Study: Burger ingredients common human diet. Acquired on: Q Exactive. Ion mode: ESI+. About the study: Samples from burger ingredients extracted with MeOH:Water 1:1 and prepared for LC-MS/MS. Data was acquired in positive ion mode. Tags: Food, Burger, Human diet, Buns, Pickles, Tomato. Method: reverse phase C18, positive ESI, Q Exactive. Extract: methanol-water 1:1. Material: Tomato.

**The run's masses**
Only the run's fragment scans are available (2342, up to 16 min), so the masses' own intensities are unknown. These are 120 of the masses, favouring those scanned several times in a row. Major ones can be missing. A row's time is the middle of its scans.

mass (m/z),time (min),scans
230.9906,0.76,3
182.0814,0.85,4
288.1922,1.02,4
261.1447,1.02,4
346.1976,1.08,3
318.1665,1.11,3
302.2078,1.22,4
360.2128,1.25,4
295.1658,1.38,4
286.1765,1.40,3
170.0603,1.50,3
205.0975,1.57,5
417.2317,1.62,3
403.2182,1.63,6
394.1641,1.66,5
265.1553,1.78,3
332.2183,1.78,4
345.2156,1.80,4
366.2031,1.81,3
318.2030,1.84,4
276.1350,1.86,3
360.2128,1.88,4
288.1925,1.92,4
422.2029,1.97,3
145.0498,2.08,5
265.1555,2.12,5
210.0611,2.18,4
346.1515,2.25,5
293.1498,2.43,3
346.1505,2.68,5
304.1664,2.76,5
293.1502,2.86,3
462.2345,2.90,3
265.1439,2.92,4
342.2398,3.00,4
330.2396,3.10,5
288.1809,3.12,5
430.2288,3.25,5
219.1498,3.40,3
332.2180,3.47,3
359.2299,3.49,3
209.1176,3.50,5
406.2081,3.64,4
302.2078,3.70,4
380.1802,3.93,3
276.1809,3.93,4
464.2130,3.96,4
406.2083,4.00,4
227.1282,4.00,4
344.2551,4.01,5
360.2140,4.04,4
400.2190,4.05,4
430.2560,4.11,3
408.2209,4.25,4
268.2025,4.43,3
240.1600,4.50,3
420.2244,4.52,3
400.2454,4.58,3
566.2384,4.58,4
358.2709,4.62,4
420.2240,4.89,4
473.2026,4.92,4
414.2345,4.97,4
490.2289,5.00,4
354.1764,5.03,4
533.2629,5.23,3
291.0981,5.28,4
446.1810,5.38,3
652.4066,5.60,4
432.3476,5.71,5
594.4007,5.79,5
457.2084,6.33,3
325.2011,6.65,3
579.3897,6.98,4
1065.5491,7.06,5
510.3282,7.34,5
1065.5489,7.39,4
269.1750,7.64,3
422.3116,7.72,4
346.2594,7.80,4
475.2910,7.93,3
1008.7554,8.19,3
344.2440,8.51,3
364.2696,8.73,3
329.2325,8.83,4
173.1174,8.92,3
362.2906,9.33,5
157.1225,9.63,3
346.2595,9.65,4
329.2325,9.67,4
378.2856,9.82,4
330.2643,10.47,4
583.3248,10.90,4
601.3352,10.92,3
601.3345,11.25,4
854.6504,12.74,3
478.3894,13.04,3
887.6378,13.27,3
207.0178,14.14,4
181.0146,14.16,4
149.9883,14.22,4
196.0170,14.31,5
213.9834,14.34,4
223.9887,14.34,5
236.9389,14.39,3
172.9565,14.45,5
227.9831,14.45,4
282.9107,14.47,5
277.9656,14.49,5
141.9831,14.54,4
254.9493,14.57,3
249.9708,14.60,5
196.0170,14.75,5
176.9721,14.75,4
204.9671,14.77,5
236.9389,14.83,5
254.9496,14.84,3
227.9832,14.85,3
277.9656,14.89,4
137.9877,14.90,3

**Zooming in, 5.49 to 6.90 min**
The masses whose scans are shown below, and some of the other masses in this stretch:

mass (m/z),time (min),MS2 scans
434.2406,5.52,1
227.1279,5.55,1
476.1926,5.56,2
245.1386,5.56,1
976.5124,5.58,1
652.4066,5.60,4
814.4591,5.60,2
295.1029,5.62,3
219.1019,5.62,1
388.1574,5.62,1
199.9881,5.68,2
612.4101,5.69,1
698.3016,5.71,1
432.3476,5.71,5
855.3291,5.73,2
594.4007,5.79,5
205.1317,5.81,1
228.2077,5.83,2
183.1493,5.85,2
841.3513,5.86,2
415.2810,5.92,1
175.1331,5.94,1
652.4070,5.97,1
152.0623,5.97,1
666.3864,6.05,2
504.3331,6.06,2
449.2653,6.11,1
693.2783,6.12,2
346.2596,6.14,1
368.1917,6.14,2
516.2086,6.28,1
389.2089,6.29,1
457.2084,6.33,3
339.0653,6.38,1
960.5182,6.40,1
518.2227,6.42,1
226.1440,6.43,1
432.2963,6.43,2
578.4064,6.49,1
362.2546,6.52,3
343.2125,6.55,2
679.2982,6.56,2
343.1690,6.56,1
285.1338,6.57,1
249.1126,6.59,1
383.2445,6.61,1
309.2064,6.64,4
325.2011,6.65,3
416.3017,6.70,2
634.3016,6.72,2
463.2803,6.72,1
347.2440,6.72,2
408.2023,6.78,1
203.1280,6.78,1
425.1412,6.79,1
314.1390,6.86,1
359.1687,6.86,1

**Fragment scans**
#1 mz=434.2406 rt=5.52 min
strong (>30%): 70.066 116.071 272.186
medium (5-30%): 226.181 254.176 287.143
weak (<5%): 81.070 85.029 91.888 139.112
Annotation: Ion C20H36NO9+, likely [M+H]+ of C20H35NO9; structure open.
Fragment ions:
272.186 C14H26NO4+ (C6H10O5 lost)
254.176 C14H24NO3+ (C6H12O6 lost)
226.181 C13H24NO2+
116.071 C5H10NO2+
70.066 C4H8N+

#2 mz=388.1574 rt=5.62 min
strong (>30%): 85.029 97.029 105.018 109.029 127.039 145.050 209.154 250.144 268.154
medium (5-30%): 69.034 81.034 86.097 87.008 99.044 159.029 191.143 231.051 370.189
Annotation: Tentative composition C15H27NNaO9+. Another ion of the same compound would help confirm this.
Fragment ions:
268.154 C14H22NO4+
250.144 C14H20NO3+
231.051 C9H11O7+
209.154 C13H21O2+ (C2H6NNaO7 lost)
191.143 C13H19O+
159.029 C6H7O5+
145.050 C6H9O4+
127.039 C6H7O3+
109.029 C6H5O2+
105.018 C3H5O4+
99.044 C5H7O2+
97.029 C5H5O2+
87.008 C3H3O3+
86.097 C5H12N+
85.029 C4H5O2+
81.034 C5H5O+
69.034 C4H5O+

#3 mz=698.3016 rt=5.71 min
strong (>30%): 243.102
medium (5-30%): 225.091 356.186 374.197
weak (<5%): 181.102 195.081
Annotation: Losses from the precursor: C12H20O10 to 374.197. Formula candidates: C33H48NO15+ 0.55; C26H53NO18P+ 0.15. If right, neutral C33H44O15, [M+NH4]+. Under C33H48NO15+: fragments: 374.197 C21H28NO5+, 356.186 C21H26NO4+, 243.102 C15H15O3+, 225.091 C15H13O2+. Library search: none.

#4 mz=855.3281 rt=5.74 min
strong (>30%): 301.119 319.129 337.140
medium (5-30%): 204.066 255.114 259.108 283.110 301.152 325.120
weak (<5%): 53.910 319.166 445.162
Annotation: Tentative composition C41H51N4O16+.
Fragment ions:
337.140 C16H21N2O6+
325.120 C18H17N2O4+
319.166 C17H23N2O4+
319.129 C16H19N2O5+
301.152 C12H21N4O5+
301.119 C16H17N2O4+
259.108 C14H15N2O3+
204.066 C11H10NO3+

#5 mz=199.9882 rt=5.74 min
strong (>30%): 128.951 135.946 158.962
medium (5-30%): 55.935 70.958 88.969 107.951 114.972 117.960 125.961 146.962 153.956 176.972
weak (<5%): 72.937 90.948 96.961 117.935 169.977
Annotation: Reads as inorganic or metal-containing ion.

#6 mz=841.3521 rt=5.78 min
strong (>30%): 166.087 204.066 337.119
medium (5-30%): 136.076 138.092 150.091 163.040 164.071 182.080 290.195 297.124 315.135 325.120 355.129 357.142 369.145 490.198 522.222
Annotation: Ion C41H53N4O15+, likely [M+H]+ of C41H52N4O15; structure open. A better scan would help confirm this.
Structure candidates for C41H52N4O15 [M+H]+, most likely first:
COC(=O)C1C(=O)c2c([nH]c(Cc3[nH]c(C=O)c(C)c3CCOC3OC(CO)C(O)C(O)C3O)c2C)C1c1[nH]c(CC2NC(=O)C(C(O)CO)=C2C)c(C)c1CCC(=O)O, p=0.40
not listed, p=0.60
Fragment ions:
522.222 C25H34N2O10+•
490.198 C27H28N3O6+
369.145 C20H21N2O5+
355.129 C19H19N2O5+
337.119 C19H17N2O4+
315.135 C17H19N2O4+
297.124 C17H17N2O3+
204.066 C11H10NO3+
166.087 C9H12NO2+
164.071 C9H10NO2+
163.040 C9H7O3+
150.091 C9H12NO+
138.092 C8H12NO+
136.076 C8H10NO+

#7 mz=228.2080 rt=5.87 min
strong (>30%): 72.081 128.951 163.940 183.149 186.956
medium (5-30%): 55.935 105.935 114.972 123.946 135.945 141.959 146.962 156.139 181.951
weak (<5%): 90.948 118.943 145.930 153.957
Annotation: Tentative composition C12H26N3O+. A better scan would help confirm this. Some main peaks are unassigned, so the spectrum may be mixed.

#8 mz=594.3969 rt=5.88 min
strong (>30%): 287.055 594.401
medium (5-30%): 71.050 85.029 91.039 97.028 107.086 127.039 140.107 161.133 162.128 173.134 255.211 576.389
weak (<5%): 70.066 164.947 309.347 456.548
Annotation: Low-mass fragments fit 162.128 C11H16N+, 161.133 C12H17+, 140.107 C8H14NO+, 107.086 C8H11+, 97.028 C5H5O2+, 91.039 C3H7O3+, 85.029 C4H5O2+, 71.050 C4H7O+. Formula candidates: C31H57NNaO8+ 0.28. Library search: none.

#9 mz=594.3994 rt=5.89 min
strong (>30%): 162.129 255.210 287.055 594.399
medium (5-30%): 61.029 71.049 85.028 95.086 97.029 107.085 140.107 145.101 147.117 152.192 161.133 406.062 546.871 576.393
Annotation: Ion C33H56NO8+, likely [M+H]+ of C33H55NO8; structure open. A better scan would help confirm this.
Fragment ions:
594.399 precursor
287.055 C15H11O6+
255.210 C19H27+
162.129 C11H16N+
161.133 C12H17+
147.117 C11H15+
145.101 C11H13+
140.107 C8H14NO+
107.085 C8H11+
97.029 C5H5O2+
95.086 C7H11+
85.028 C4H5O2+
71.049 C4H7O+
61.029 C2H5O2+

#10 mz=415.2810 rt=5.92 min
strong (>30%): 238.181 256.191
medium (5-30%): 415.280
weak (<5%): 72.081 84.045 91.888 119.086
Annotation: Formula candidates: C21H39N2O6+ 0.75. If right, neutral C21H38N2O6, [M+H]+. Under C21H39N2O6+: assigned ions: 256.191 C14H26NO3+, 238.181 C14H24NO2+. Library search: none.

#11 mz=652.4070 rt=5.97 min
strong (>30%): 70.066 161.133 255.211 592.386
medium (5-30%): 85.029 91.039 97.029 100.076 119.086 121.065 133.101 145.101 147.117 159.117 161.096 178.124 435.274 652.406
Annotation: Ion C35H58NO10+, likely [M+H]+ of C35H57NO10; structure open.
Fragment ions:
652.406 precursor
592.386 C33H54NO8+ (C2H4O2 lost)
435.274 C25H39O6+
255.211 C19H27+
178.124 C11H16NO+
161.133 C12H17+
161.096 C11H13O+
159.117 C12H15+
147.117 C11H15+
145.101 C11H13+
133.101 C10H13+
121.065 C8H9O+
119.086 C9H11+
100.076 C5H10NO+
97.029 C5H5O2+
91.039 C3H7O3+
85.029 C4H5O2+
70.066 C4H8N+

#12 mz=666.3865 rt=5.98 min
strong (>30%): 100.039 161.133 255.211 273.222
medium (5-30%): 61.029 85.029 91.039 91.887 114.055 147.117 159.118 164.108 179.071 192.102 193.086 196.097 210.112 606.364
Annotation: Tentative composition C35H56NO11+.
Fragment ions:
606.364 C33H52NO9+ (C2H4O2 lost)
273.222 C19H29O+
255.211 C19H27+
210.112 C11H16NO3+
196.097 C10H14NO3+
193.086 C11H13O3+
192.102 C11H14NO2+
179.071 C10H11O3+
164.108 C10H14NO+
161.133 C12H17+
159.118 C12H15+
147.117 C11H15+
114.055 C5H8NO2+
100.039 C4H6NO2+
91.039 C3H7O3+
85.029 C4H5O2+
61.029 C2H5O2+

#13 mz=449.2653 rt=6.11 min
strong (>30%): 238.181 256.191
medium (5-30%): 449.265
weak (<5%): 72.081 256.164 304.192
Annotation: Tentative composition C24H37N2O6+. Likely class: Carboxylic acids and derivatives.
Fragment ions:
449.265 precursor
256.191 C14H26NO3+ (C10H11NO3 lost)
238.181 C14H24NO2+

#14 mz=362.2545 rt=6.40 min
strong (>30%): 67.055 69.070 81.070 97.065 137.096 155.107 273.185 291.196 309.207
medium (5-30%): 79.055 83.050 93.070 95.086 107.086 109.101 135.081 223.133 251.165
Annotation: Ion C18H36NO6+, likely [M+NH4]+ of C18H32O6; structure open.
Structure candidates for C18H32O6 [M+NH4]+, most likely first:
delta14-10-PhytoF, CCC(O)C=CC1OC(C(O)CCCCCCCC(=O)O)CC1O, p=0.12
delta14-9-PhytoF, CCC(O)C=CC(O)C1CC(O)C(CCCCCCCC(=O)O)O1, p=0.06
FA 18:2+4O, CCC(O)C1CC(O)C(C=CC(O)CCCCCCCC(=O)O)O1, p=0.06
delta10-13-PhytoF, CCC1OC(C(O)C=CC(O)CCCCCCCC(=O)O)CC1O, p=0.05
not listed, p=0.71
Fragment ions:
309.207 C18H29O4+ (2 H2O + NH3 lost)
291.196 C18H27O3+
273.185 C18H25O2+
251.165 C15H23O3+
155.107 C9H15O2+
137.096 C9H13O+
135.081 C9H11O+
109.101 C8H13+
107.086 C8H11+
97.065 C6H9O+
95.086 C7H11+
93.070 C7H9+
83.050 C5H7O+
81.070 C6H9+
79.055 C6H7+
69.070 C5H9+
67.055 C5H7+

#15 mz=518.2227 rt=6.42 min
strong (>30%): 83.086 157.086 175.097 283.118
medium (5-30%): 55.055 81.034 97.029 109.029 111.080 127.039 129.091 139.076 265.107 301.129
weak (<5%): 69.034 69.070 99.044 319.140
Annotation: Low-mass fragments fit 157.086 C8H13O3+, 139.076 C8H11O2+, 129.091 C7H13O2+, 127.039 C6H7O3+, 111.080 C7H11O+, 109.029 C6H5O2+, 97.029 C5H5O2+, 83.086 C6H11+, 81.034 C5H5O+, 55.055 C4H7+. Formula candidates: C23H36NO12+ 0.46. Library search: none.

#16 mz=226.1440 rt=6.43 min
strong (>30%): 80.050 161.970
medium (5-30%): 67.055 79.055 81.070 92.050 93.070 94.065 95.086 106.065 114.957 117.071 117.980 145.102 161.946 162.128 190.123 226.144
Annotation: Ion C12H20NO3+, likely [M+H]+ of C12H19NO3; structure open.
Fragment ions:
226.144 precursor
190.123 C12H16NO+ (2 H2O lost)
162.128 C11H16N+ (CH2O2 + H2O lost)
145.102 C11H13+
117.071 C9H9+
106.065 C7H8N+ (C5H12O3 lost)
95.086 C7H11+ (C5H9NO3 lost)
94.065 C6H8N+ (C6H12O3 lost)
93.070 C7H9+ (C5H11NO3 lost)
92.050 C6H6N+ (C6H14O3 lost)
81.070 C6H9+ (C6H11NO3 lost)
80.050 C5H6N+ (C7H14O3 lost)
79.055 C6H7+ (C6H13NO3 lost)
67.055 C5H7+ (C7H13NO3 lost)

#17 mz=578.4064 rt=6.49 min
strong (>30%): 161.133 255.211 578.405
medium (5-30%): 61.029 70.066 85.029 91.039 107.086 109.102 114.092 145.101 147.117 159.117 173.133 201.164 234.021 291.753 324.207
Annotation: Tentatively CC1CCC2(NC1)OC1CC3C4CCC5CC(OC6OC(CO)C(O)C(O)C6O)CCC5(C)C4CCC3(C)C1C2C or a related isomer (C33H55NO7, [M+H]+).
Fragment ions:
578.405 precursor
255.211 C19H27+
201.164 C15H21+
173.133 C13H17+
161.133 C12H17+
159.117 C12H15+
147.117 C11H15+
145.101 C11H13+
114.092 C6H12NO+
109.102 C8H13+
107.086 C8H11+
91.039 C3H7O3+
85.029 C4H5O2+
70.066 C4H8N+
61.029 C2H5O2+

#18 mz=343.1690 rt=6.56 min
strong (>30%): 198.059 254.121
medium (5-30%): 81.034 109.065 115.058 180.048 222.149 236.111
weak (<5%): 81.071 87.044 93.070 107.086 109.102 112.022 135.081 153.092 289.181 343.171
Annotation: Formula candidates: C16H27N2O4S+ 0.62. If right, neutral C16H26N2O4S, [M+H]+. Under C16H27N2O4S+: fragment formulas: 254.121 C13H20NO2S+, 236.111 C13H18NOS+, 222.149 C13H20NO2+, 198.059 C9H12NO2S+, 180.048 C9H10NOS+, 115.058 C6H11S+, 112.022 C5H6NS+, 109.065 C7H9O+, 107.086 C8H11+, 87.044 C4H7O2+, 81.034 C5H5O+. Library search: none.

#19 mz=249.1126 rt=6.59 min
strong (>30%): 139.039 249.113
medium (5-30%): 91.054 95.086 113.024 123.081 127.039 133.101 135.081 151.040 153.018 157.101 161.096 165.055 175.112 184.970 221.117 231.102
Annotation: The ion is C14H17O4+.
Fragment ions:
249.113 precursor
231.102 C14H15O3+ (H2O lost)
221.117 C13H17O3+ (CO lost)
175.112 C12H15O+ (C2H2O3 lost)
165.055 C9H9O3+ (C5H8O lost)
161.096 C11H13O+ (C3H4O3 lost)
157.101 C12H13+ (C2H4O4 lost)
153.018 C7H5O4+ (C7H12 lost)
151.040 C8H7O3+ (C6H10O lost)
139.039 C7H7O3+ (C7H10O lost)
135.081 C9H11O+ (C5H6O3 lost)
133.101 C10H13+ (C4H4O4 lost)
127.039 C6H7O3+ (C8H10O lost)
123.081 C8H11O+ (C6H6O3 lost)
113.024 C5H5O3+ (C9H12O lost)
95.086 C7H11+ (C7H6O4 lost)
91.054 C7H7+ (C7H10O4 lost)

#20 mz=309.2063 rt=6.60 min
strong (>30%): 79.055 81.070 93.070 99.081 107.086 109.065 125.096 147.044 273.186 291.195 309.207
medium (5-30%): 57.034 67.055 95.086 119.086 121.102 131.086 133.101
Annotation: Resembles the [M+H-H2O]+ spectrum of FA 18:3;O2 (m/z 293.2111); the precursor differs by +O. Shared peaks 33, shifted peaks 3. Ion formula C18H29O4+. Likely change: an extra oxygen (hydroxylated or oxidized form). The scaffold is a hypothesis.
Fragment ions:
309.207 precursor
291.195 C18H27O3+ (H2O lost)
133.101 C10H13+ (C8H16O4 lost)
131.086 C10H11+ (C8H18O4 lost)
125.096 C8H13O+ (C10H16O3 lost)
121.102 C9H13+ (C9H16O4 lost)
119.086 C9H11+ (C9H18O4 lost)
109.065 C7H9O+
107.086 C8H11+
99.081 C6H11O+
95.086 C7H11+
93.070 C7H9+
81.070 C6H9+
79.055 C6H7+
67.055 C5H7+
57.034 C3H5O+

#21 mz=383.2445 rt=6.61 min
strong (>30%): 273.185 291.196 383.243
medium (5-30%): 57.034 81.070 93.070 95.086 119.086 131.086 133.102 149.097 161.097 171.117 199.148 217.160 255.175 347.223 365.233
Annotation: Tentative composition C21H35O6+.
Fragment ions:
383.243 precursor
365.233 C21H33O5+ (H2O lost)
347.223 C21H31O4+ (2 H2O lost)
291.196 C18H27O3+ (C3H8O3 lost)
273.185 C18H25O2+
255.175 C18H23O+
217.160 C15H21O+ (C6H14O5 lost)
199.148 C15H19+
171.117 C13H15+
161.097 C11H13O+
149.097 C10H13O+
133.102 C10H13+
131.086 C10H11+
119.086 C9H11+
95.086 C7H11+
93.070 C7H9+
81.070 C6H9+
57.034 C3H5O+

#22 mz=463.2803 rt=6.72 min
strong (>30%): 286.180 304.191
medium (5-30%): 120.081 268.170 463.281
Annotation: Tentative composition C25H39N2O6+.
Fragment ions:
463.281 precursor
304.191 C18H26NO3+ (C7H13NO3 lost)
286.180 C18H24NO2+ (C7H15NO4 lost)
268.170 C18H22NO+ (C7H17NO5 lost)
120.081 C8H10N+

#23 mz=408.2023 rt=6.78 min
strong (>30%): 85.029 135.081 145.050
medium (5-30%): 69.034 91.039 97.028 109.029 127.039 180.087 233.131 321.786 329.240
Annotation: Formula candidates: C21H30NO7+ 0.90. Under C21H30NO7+: peaks explained: 180.087 C6H14NO5+, 145.050 C6H9O4+, 135.081 C9H11O+, 127.039 C6H7O3+, 109.029 C6H5O2+, 97.028 C5H5O2+, 91.039 C3H7O3+, 85.029 C4H5O2+, 69.034 C4H5O+. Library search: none.

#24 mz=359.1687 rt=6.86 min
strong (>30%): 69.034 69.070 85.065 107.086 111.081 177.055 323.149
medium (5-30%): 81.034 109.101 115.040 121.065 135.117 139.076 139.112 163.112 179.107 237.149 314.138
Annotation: Ion C17H27O8+, likely [M+H]+ of C17H26O8; structure open.
Fragment ions:
323.149 C17H23O6+ (2 H2O lost)
237.149 C14H21O3+ (C3H6O5 lost)
179.107 C11H15O2+ (C6H12O6 lost)
177.055 C10H9O3+
163.112 C11H15O+ (C6H12O7 lost)
139.112 C9H15O+
139.076 C8H11O2+
135.117 C10H15+
121.065 C8H9O+
115.040 C5H7O3+
111.081 C7H11O+
109.101 C8H13+
107.086 C8H11+
85.065 C5H9O+
81.034 C5H5O+
69.070 C5H9+
69.034 C4H5O+

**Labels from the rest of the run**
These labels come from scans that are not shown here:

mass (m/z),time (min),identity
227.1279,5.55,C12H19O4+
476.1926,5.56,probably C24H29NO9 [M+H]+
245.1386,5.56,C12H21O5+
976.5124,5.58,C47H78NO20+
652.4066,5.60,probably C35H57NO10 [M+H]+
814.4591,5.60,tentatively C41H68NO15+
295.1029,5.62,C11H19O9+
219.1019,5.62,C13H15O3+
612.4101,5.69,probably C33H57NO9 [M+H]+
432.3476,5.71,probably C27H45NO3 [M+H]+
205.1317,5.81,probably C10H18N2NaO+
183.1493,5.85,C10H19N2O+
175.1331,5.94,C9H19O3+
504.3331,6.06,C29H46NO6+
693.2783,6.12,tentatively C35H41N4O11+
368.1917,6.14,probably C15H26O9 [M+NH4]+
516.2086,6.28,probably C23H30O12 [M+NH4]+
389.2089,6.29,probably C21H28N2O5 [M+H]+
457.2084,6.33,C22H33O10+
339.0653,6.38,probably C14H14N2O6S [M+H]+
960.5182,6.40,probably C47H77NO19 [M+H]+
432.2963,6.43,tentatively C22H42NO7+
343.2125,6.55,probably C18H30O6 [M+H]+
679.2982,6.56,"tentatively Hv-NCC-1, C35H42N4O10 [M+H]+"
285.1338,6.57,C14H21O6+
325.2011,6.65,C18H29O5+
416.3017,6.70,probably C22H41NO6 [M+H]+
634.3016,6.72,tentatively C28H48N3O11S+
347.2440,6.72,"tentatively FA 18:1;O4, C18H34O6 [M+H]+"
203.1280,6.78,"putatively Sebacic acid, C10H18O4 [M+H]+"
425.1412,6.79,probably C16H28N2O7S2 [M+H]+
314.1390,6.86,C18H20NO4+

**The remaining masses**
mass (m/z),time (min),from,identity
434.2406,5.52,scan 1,probably C20H35NO9 [M+H]+
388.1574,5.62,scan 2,tentatively C15H27NNaO9+
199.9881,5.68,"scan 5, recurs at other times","probably an inorganic or metal-containing ion (perhaps background, or a peak's tail)"
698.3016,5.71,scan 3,unknown
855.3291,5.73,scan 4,tentatively C41H51N4O16+
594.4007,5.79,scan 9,probably C33H55NO8 [M+H]+
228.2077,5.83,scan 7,tentatively C12H26N3O+ (the spectrum may be mixed)
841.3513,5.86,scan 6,probably C41H52N4O15 [M+H]+
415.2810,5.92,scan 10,unknown
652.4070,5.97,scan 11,probably C35H57NO10 [M+H]+
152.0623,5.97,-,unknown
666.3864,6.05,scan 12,tentatively C35H56NO11+
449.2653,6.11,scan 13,tentatively C24H37N2O6+
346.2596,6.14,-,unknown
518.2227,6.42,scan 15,unknown
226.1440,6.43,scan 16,probably C12H19NO3 [M+H]+
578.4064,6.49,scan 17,"tentatively CC1CCC2(NC1)OC1CC3C4CCC5CC(OC6OC(CO)C(O)C(O)C6O)CCC5(C)C4CCC3(C)C1C2C or an isomer, C33H55NO7 [M+H]+"
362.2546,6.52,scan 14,probably C18H32O6 [M+NH4]+
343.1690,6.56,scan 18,unknown
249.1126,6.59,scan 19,C14H17O4+
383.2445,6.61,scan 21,tentatively C21H35O6+
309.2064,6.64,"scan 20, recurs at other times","C18H29O4+ (perhaps background, or a peak's tail)"
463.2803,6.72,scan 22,tentatively C25H39N2O6+
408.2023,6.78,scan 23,unknown
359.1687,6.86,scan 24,probably C17H26O8 [M+H]+